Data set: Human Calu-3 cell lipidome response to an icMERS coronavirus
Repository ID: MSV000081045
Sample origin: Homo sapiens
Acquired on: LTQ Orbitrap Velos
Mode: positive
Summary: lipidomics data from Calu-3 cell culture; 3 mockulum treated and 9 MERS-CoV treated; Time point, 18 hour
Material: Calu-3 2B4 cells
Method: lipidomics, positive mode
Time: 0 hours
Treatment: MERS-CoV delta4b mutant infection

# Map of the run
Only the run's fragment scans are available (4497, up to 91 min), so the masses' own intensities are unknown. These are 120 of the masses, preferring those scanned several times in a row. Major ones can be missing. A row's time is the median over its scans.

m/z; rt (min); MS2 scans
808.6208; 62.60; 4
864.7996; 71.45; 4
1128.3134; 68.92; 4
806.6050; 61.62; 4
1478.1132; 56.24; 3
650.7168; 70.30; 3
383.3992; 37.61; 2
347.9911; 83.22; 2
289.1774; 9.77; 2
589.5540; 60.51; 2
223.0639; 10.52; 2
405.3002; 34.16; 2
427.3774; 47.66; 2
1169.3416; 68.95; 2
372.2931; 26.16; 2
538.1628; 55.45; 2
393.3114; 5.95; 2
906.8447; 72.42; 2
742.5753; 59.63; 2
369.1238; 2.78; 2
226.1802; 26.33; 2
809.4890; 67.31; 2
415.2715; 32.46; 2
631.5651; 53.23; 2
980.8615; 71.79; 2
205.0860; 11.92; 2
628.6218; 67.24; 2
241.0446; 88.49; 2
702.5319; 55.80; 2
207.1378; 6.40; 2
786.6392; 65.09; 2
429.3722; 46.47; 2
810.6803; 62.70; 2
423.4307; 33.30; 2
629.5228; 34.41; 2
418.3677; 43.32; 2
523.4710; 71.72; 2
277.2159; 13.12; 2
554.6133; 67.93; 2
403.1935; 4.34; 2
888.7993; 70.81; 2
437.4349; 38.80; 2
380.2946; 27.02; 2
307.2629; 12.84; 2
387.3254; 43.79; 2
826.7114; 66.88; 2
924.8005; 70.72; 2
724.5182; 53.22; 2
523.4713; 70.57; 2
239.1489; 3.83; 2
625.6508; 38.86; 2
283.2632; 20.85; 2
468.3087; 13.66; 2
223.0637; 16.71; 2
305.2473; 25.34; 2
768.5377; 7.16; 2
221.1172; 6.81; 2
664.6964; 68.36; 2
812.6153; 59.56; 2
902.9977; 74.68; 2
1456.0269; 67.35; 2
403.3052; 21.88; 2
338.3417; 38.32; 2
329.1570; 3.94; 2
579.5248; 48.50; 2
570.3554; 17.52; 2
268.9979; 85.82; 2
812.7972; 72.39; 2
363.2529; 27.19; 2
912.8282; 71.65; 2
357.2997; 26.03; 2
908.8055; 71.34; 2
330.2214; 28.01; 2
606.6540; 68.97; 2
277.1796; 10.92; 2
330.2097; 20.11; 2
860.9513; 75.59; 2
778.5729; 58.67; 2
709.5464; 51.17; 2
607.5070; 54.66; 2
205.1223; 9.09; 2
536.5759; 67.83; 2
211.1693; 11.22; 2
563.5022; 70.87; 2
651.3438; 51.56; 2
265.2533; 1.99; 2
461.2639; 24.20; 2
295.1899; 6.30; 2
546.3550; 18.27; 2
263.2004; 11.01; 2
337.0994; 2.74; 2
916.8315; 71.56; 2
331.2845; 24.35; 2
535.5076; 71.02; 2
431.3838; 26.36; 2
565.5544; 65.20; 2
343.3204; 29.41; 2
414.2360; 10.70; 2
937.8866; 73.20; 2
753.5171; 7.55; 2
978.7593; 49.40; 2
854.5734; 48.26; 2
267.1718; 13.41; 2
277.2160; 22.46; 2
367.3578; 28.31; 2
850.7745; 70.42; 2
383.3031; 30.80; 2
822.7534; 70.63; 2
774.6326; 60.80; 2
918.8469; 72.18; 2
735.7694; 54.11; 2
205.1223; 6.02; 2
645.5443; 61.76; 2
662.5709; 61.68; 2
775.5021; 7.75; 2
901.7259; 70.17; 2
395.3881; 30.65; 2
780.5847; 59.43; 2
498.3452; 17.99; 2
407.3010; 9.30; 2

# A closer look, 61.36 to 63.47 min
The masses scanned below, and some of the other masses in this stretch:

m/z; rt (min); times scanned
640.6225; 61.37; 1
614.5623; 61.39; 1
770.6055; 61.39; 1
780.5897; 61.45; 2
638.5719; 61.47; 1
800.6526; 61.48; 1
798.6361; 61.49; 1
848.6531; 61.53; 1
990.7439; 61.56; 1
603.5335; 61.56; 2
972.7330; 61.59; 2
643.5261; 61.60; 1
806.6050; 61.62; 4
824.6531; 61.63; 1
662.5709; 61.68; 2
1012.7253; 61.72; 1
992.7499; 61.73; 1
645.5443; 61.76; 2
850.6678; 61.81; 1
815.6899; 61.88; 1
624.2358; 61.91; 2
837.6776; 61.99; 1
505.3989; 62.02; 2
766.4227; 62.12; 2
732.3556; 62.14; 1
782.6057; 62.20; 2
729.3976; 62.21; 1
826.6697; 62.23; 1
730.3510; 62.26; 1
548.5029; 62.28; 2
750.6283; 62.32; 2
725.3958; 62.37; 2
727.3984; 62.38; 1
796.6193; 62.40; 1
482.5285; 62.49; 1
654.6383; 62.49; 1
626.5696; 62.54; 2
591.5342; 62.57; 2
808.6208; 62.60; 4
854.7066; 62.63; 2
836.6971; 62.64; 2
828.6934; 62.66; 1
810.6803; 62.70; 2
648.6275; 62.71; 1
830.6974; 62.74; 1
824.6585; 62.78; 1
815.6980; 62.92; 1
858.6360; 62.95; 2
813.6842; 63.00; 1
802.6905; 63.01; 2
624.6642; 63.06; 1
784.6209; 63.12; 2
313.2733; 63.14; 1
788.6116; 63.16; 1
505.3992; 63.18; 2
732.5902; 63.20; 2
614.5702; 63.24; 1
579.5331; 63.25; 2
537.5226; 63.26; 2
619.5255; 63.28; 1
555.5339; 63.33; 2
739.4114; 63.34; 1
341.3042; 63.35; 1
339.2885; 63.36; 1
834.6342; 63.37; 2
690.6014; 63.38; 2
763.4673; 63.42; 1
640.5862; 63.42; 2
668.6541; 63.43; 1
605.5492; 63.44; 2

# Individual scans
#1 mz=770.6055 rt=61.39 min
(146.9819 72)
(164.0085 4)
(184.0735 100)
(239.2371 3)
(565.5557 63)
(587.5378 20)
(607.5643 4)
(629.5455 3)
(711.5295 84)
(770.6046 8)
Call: Ion formula probably C42H86NNaO7P+. (p = 0.81). Class: Glycerophospholipids.
Fragment ions: 770.6046: C42H86NNaO7P+ (precursor); 711.5295: C39H77NaO7P+ loss of C3H9N; 565.5557: C37H73O3+; 146.9819: C2H5NaO4P+

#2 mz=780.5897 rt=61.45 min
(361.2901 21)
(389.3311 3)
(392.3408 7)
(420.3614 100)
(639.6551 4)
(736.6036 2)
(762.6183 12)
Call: Ion formula probably C45H83NO7P+. (p = 0.71). Class: Glycerophospholipids.
Fragment ions: 361.2901: C27H37+

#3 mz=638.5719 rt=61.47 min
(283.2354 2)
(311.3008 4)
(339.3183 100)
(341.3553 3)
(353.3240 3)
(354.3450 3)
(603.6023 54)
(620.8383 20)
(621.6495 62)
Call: Composition C39H76NO5+; not identified further. A better scan would help confirm this. Much of the strong signal is not assigned to this ion.

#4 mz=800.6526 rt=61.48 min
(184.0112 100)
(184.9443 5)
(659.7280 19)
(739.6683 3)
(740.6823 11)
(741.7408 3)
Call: Ion formula probably C46H91NO7P+. A better scan would help confirm this. Much of the strong signal is not assigned to this ion.

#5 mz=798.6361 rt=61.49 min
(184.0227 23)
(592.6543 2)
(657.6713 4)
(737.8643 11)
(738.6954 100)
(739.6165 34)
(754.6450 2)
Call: Ion formula probably C46H89NO7P+. A better scan would help confirm this. Much of the strong signal is not assigned to this ion.

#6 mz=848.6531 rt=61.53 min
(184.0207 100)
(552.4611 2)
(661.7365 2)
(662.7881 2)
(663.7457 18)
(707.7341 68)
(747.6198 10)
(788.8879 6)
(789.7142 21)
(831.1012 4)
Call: Ion formula probably C48H92NNaO7P+. Another ion of the same compound would help confirm this.

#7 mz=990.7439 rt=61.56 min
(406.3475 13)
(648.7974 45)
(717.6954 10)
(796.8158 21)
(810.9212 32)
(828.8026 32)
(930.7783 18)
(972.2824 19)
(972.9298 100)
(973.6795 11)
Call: Ion formula probably C54H104NO14+. Another ion of the same compound would help confirm this. Much of the strong signal is not assigned to this ion.

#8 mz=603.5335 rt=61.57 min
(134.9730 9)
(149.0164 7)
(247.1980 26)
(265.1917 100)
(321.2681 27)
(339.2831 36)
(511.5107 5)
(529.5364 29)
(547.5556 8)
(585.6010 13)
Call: Ion formula probably C39H71O4+. Much of the strong signal is not assigned to this ion.

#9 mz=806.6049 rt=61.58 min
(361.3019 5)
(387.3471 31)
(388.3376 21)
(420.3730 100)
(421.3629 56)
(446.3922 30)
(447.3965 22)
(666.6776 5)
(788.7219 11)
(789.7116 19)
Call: Ion formula probably C47H85NO7P+. A better scan would help confirm this. (p = 0.69).
Fragment ions: 387.3471: C23H47O4+

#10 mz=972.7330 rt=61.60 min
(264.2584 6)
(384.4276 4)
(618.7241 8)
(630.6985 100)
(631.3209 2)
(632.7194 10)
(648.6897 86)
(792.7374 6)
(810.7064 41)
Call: Composition C54H102NO13+; not identified further. A better scan would help confirm this.

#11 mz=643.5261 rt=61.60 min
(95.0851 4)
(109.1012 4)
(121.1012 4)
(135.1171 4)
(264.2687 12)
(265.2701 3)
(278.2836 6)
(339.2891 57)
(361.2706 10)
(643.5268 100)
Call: Ion formula probably C39H72NaO5+.
Fragment ions: 643.5268: C39H72NaO5+ (precursor); 361.2706: C21H38NaO3+; 339.2891: C21H39O3+; 135.1171: C10H15+; 121.1012: C9H13+; 109.1012: C8H13+; 95.0851: C7H11+

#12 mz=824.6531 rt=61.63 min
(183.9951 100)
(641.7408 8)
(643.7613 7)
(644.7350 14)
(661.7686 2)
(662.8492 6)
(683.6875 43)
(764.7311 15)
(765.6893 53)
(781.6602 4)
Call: Ion formula probably C48H91NO7P+. A better scan would help confirm this.

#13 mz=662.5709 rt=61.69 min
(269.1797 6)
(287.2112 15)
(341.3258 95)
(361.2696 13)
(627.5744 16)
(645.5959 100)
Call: Ion formula probably C41H76NO5+. A better scan would help confirm this. Much of the strong signal is not assigned to this ion.

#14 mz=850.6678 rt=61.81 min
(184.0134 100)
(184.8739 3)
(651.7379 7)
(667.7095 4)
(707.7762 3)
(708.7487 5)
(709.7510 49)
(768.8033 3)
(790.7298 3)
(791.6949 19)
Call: Ion formula probably C50H93NO7P+. A better scan would help confirm this. (p = 0.75).
Fragment ions: 667.7095: C48H91+

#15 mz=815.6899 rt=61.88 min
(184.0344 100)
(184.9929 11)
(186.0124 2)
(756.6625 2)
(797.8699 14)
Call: Ion formula probably C47H94N2O6P+. What was isolated is the M+2 isotope of that ion.

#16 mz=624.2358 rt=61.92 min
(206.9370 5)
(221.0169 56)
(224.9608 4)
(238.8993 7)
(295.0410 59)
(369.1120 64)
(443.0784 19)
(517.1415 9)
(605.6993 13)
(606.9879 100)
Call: Likely siloxane background ion. A better scan would help confirm this. (p = 0.93)

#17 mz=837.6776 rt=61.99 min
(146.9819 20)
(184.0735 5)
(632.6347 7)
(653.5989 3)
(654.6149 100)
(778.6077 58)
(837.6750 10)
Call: Likely the lipid SM 42:1;O2 (C47H95N2O6P, [M+Na]+). (p = 0.83).
Fragment ions: 837.6750: C47H95N2NaO6P+ (precursor); 778.6077: C44H86NNaO6P+ loss of C3H9N; 654.6149: C42H81NNaO2+; 632.6347: C42H82NO2+; 146.9819: C2H5NaO4P+

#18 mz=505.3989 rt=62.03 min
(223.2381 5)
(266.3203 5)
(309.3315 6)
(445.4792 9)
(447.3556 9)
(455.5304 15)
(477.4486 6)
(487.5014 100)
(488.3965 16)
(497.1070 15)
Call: Ion formula probably C30H53N2O4+. A better scan would help confirm this.

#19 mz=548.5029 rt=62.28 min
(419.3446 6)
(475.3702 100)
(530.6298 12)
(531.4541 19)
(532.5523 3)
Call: Ion formula probably C35H66NO3+. A better scan would help confirm this. Much of the strong signal is not assigned to this ion.

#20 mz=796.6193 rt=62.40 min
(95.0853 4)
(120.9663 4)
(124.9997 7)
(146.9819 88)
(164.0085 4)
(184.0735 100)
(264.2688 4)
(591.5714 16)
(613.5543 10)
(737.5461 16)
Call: Ion formula probably C44H88NNaO7P+. (p = 0.80). Class: Glycerophospholipids.
Fragment ions: 737.5461: C41H79NaO7P+ loss of C3H9N; 591.5714: C39H75O3+; 146.9819: C2H5NaO4P+

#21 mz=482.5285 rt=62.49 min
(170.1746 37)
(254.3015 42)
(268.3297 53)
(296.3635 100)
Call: Composition C32H68NO+; not identified further. A better scan would help confirm this.

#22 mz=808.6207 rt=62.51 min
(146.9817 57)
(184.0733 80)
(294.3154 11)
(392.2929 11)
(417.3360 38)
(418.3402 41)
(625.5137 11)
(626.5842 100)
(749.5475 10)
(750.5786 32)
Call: Composition C47H87NO7P+; not identified further.

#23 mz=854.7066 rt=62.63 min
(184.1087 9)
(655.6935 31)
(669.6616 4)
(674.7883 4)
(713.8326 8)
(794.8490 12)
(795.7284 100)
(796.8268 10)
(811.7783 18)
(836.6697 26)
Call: Ion formula probably C50H96NO9+. Another ion of the same compound would help confirm this.

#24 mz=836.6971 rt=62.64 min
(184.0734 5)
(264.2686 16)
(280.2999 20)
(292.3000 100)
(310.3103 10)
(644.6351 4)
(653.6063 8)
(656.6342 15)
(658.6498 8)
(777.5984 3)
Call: Tentatively the lipid HexCer 44:3;O2 (C50H93NO8, [M+H]+). (p = 0.65).
Fragment ions: 658.6498: C44H84NO2+; 656.6342: C44H82NO2+; 653.6063: C41H81O5+; 310.3103: C20H40NO+; 292.3000: C20H38N+; 280.2999: C19H38N+; 264.2686: C18H34N+

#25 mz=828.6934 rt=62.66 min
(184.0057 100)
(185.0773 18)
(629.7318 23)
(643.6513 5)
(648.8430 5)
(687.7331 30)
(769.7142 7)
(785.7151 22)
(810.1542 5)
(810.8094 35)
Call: Ion formula probably C48H94NO9+. A better scan would help confirm this. Much of the strong signal is not assigned to this ion.

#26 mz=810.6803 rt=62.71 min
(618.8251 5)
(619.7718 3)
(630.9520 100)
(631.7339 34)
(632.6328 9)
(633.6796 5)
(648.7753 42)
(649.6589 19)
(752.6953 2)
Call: Composition C48H92NO8+; not identified further. A better scan would help confirm this. Much of the strong signal is not assigned to this ion.

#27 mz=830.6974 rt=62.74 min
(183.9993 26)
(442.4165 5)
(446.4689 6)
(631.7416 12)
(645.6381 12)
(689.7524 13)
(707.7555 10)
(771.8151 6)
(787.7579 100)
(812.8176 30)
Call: Ion formula probably C48H97NO7P+. A better scan would help confirm this. Much of the strong signal is not assigned to this ion.

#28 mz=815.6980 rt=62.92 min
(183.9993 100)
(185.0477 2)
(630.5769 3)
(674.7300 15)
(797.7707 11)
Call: Ion formula probably C47H96N2O6P+.

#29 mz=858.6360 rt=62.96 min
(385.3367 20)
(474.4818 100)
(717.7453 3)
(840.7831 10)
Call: Composition C51H89NO7P+; not identified further. (p = 0.96) Class: Glycerophospholipids. A better scan would help confirm this.

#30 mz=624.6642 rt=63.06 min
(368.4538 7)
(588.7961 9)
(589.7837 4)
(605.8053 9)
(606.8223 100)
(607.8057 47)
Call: Composition C41H86NO2+; not identified further. A better scan would help confirm this.

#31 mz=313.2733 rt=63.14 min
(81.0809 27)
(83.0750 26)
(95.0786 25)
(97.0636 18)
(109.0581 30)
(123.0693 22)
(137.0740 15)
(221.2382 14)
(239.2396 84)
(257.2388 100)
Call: Ion formula probably C19H37O3+. A better scan would help confirm this. Much of the strong signal is not assigned to this ion.

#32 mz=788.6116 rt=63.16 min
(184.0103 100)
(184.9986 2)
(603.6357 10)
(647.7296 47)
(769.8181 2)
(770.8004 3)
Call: Ion formula probably C44H87NO8P+. A better scan would help confirm this.

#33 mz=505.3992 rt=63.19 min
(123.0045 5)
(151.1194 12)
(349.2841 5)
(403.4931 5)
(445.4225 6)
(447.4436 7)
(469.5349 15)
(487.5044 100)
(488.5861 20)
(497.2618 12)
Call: Ion formula probably C30H53N2O4+. A better scan would help confirm this. Much of the strong signal is not assigned to this ion.

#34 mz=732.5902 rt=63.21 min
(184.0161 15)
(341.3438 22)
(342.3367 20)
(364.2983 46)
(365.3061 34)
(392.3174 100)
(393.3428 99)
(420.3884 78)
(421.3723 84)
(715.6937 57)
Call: Ion formula probably C41H83NO7P+.

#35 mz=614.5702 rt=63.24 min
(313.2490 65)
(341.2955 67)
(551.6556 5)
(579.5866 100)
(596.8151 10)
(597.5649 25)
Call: Ion formula probably C37H76NO5+. A better scan would help confirm this. Much of the strong signal is not assigned to this ion.

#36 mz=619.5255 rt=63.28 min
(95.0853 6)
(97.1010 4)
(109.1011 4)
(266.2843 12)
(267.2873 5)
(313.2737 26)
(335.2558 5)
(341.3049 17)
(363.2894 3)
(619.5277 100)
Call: Ion C37H72NaO5+, likely [M+Na]+ of C37H72O5; structure open. (p = 0.87). Class: Glycerolipids.
Fragment ions: 619.5277: C37H72NaO5+ (precursor); 341.3049: C21H41O3+; 335.2558: C19H36NaO3+; 313.2737: C19H37O3+; 109.1011: C8H13+; 97.1010: C7H13+; 95.0853: C7H11+

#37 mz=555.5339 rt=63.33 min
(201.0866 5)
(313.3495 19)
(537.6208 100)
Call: Ion formula probably C35H71O4+. A better scan would help confirm this. Much of the strong signal is not assigned to this ion.

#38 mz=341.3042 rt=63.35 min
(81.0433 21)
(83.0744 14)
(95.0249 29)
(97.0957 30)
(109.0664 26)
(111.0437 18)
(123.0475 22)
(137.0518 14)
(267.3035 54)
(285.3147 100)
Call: Ion formula probably C21H41O3+. (p = 0.78).
Fragment ions: 285.3147: C19H41O+ loss of C2O2; 267.3035: C19H39+ loss of C2H2O3; 111.0437: C6H7O2+

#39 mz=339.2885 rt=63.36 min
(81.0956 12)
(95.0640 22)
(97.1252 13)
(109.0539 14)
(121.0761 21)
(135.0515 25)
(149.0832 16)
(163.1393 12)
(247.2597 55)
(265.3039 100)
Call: Ion formula probably C21H39O3+. A better scan would help confirm this. Much of the strong signal is not assigned to this ion.

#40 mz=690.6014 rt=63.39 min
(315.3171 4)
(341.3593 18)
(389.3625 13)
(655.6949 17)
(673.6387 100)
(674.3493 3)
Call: Composition C43H80NO5+; not identified further. A better scan would help confirm this. Much of the strong signal is not assigned to this ion.

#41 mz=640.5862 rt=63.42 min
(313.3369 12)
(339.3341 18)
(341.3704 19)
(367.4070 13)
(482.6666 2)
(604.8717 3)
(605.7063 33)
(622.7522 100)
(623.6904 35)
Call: Composition C39H78NO5+; not identified further. A better scan would help confirm this. Much of the strong signal is not assigned to this ion.

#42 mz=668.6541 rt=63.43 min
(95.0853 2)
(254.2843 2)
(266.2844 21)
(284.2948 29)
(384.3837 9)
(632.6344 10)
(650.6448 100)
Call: Ion C42H86NO4+, likely [M+H]+ of C42H85NO4; structure open. (p = 1.00). Class: Sphingolipids.
Fragment ions: 650.6448: C42H84NO3+ loss of H2O; 632.6344: C42H82NO2+ loss of 2 H2O; 384.3837: C24H50NO2+; 284.2948: C18H38NO+; 266.2844: C18H36N+

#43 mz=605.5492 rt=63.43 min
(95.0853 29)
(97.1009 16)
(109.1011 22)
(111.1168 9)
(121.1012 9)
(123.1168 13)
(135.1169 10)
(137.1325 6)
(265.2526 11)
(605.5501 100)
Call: Ion C39H73O4+, likely [M+H-H2O]+ of C39H74O5; structure open. (p = 0.95). Class: Glycerolipids.
Fragment ions: 605.5501: C39H73O4+ (precursor); 265.2526: C18H33O+; 137.1325: C10H17+; 135.1169: C10H15+; 123.1168: C9H15+; 121.1012: C9H13+; 111.1168: C8H15+; 109.1011: C8H13+; 97.1009: C7H13+; 95.0853: C7H11+

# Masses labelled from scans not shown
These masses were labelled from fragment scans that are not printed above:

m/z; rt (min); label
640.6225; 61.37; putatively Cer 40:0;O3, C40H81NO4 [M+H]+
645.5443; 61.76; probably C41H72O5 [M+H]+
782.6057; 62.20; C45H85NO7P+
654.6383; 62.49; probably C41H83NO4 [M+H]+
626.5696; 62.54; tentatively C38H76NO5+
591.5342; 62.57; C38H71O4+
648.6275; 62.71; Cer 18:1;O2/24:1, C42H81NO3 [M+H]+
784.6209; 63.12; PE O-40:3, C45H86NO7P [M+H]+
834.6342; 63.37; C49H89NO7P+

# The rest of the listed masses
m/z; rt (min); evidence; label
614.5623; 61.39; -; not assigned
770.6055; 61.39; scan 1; tentatively C42H86NNaO7P+
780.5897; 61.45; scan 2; tentatively C45H83NO7P+
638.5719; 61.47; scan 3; probably C39H76NO5+ (the spectrum may be mixed)
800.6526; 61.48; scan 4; tentatively C46H91NO7P+ (the spectrum may be mixed)
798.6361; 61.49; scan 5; tentatively C46H89NO7P+ (the spectrum may be mixed)
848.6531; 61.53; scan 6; tentatively C48H92NNaO7P+
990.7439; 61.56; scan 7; tentatively C54H104NO14+ (the spectrum may be mixed)
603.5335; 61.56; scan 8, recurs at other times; tentatively C39H71O4+ (the spectrum may be mixed) (perhaps background, or a peak's tail)
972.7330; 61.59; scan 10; probably C54H102NO13+
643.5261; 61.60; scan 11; tentatively C39H72NaO5+
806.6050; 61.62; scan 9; tentatively C47H85NO7P+
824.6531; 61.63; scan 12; tentatively C48H91NO7P+
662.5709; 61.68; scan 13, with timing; probably [M+NH4]+ of the molecule that gives 645.5443 (C41H72O5)
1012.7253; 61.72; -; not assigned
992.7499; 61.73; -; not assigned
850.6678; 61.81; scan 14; tentatively C50H93NO7P+
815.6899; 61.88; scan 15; perhaps an isotope peak of C47H94N2O6P+
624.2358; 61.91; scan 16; probably a siloxane background ion
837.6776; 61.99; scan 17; likely SM 42:1;O2, C47H95N2O6P [M+Na]+
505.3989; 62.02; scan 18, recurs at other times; tentatively C30H53N2O4+ (perhaps background, or a peak's tail)
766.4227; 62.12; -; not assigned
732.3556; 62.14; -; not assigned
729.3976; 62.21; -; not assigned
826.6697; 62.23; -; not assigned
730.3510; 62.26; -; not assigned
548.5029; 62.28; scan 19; tentatively C35H66NO3+ (the spectrum may be mixed)
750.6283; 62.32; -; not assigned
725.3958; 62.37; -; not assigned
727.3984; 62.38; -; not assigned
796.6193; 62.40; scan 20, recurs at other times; tentatively C44H88NNaO7P+ (perhaps background, or a peak's tail)
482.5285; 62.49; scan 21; probably C32H68NO+
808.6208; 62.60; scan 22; probably C47H87NO7P+
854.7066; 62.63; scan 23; tentatively C50H96NO9+
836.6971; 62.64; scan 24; tentatively HexCer 44:3;O2, C50H93NO8 [M+H]+
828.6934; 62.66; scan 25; tentatively C48H94NO9+ (the spectrum may be mixed)
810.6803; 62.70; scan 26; probably C48H92NO8+ (the spectrum may be mixed)
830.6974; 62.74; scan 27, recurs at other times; tentatively C48H97NO7P+ (the spectrum may be mixed) (perhaps background, or a peak's tail)
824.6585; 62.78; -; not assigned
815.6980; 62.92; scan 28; tentatively C47H96N2O6P+
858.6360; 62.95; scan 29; probably C51H89NO7P+
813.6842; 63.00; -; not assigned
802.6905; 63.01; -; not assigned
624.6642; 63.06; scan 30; probably C41H86NO2+
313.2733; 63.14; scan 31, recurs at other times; tentatively C19H37O3+ (the spectrum may be mixed) (perhaps background, or a peak's tail)
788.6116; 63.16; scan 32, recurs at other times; tentatively C44H87NO8P+ (perhaps background, or a peak's tail)
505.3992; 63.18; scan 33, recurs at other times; tentatively C30H53N2O4+ (the spectrum may be mixed) (perhaps background, or a peak's tail)
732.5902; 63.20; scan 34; tentatively C41H83NO7P+
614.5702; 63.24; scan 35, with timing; probably [M+NH4]+ of the molecule that gives 619.5255 (C37H72O5)
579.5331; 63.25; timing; probably [M+H-H2O]+ of the molecule that gives 619.5255 (C37H72O5)
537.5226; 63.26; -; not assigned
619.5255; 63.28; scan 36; probably C37H72O5 [M+Na]+
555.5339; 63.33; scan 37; tentatively C35H71O4+ (the spectrum may be mixed)
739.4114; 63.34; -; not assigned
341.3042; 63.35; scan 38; tentatively C21H41O3+
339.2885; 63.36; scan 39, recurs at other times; tentatively C21H39O3+ (the spectrum may be mixed) (perhaps background, or a peak's tail)
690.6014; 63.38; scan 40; probably C43H80NO5+ (the spectrum may be mixed)
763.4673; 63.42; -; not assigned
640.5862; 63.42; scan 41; probably C39H78NO5+ (the spectrum may be mixed)
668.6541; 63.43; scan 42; probably C42H85NO4 [M+H]+
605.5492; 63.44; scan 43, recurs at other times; probably C39H74O5 [M+H-H2O]+ (perhaps background, or a peak's tail)

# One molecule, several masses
- At 61.76 min, 2 masses probably come from one molecule, C41H72O5: 645.5443 [M+H]+ and 662.5709 [M+NH4]+.
- At 63.28 min, 3 masses probably come from one molecule, C37H72O5: 619.5255 [M+Na]+, 614.5702 [M+NH4]+ and 579.5331 [M+H-H2O]+.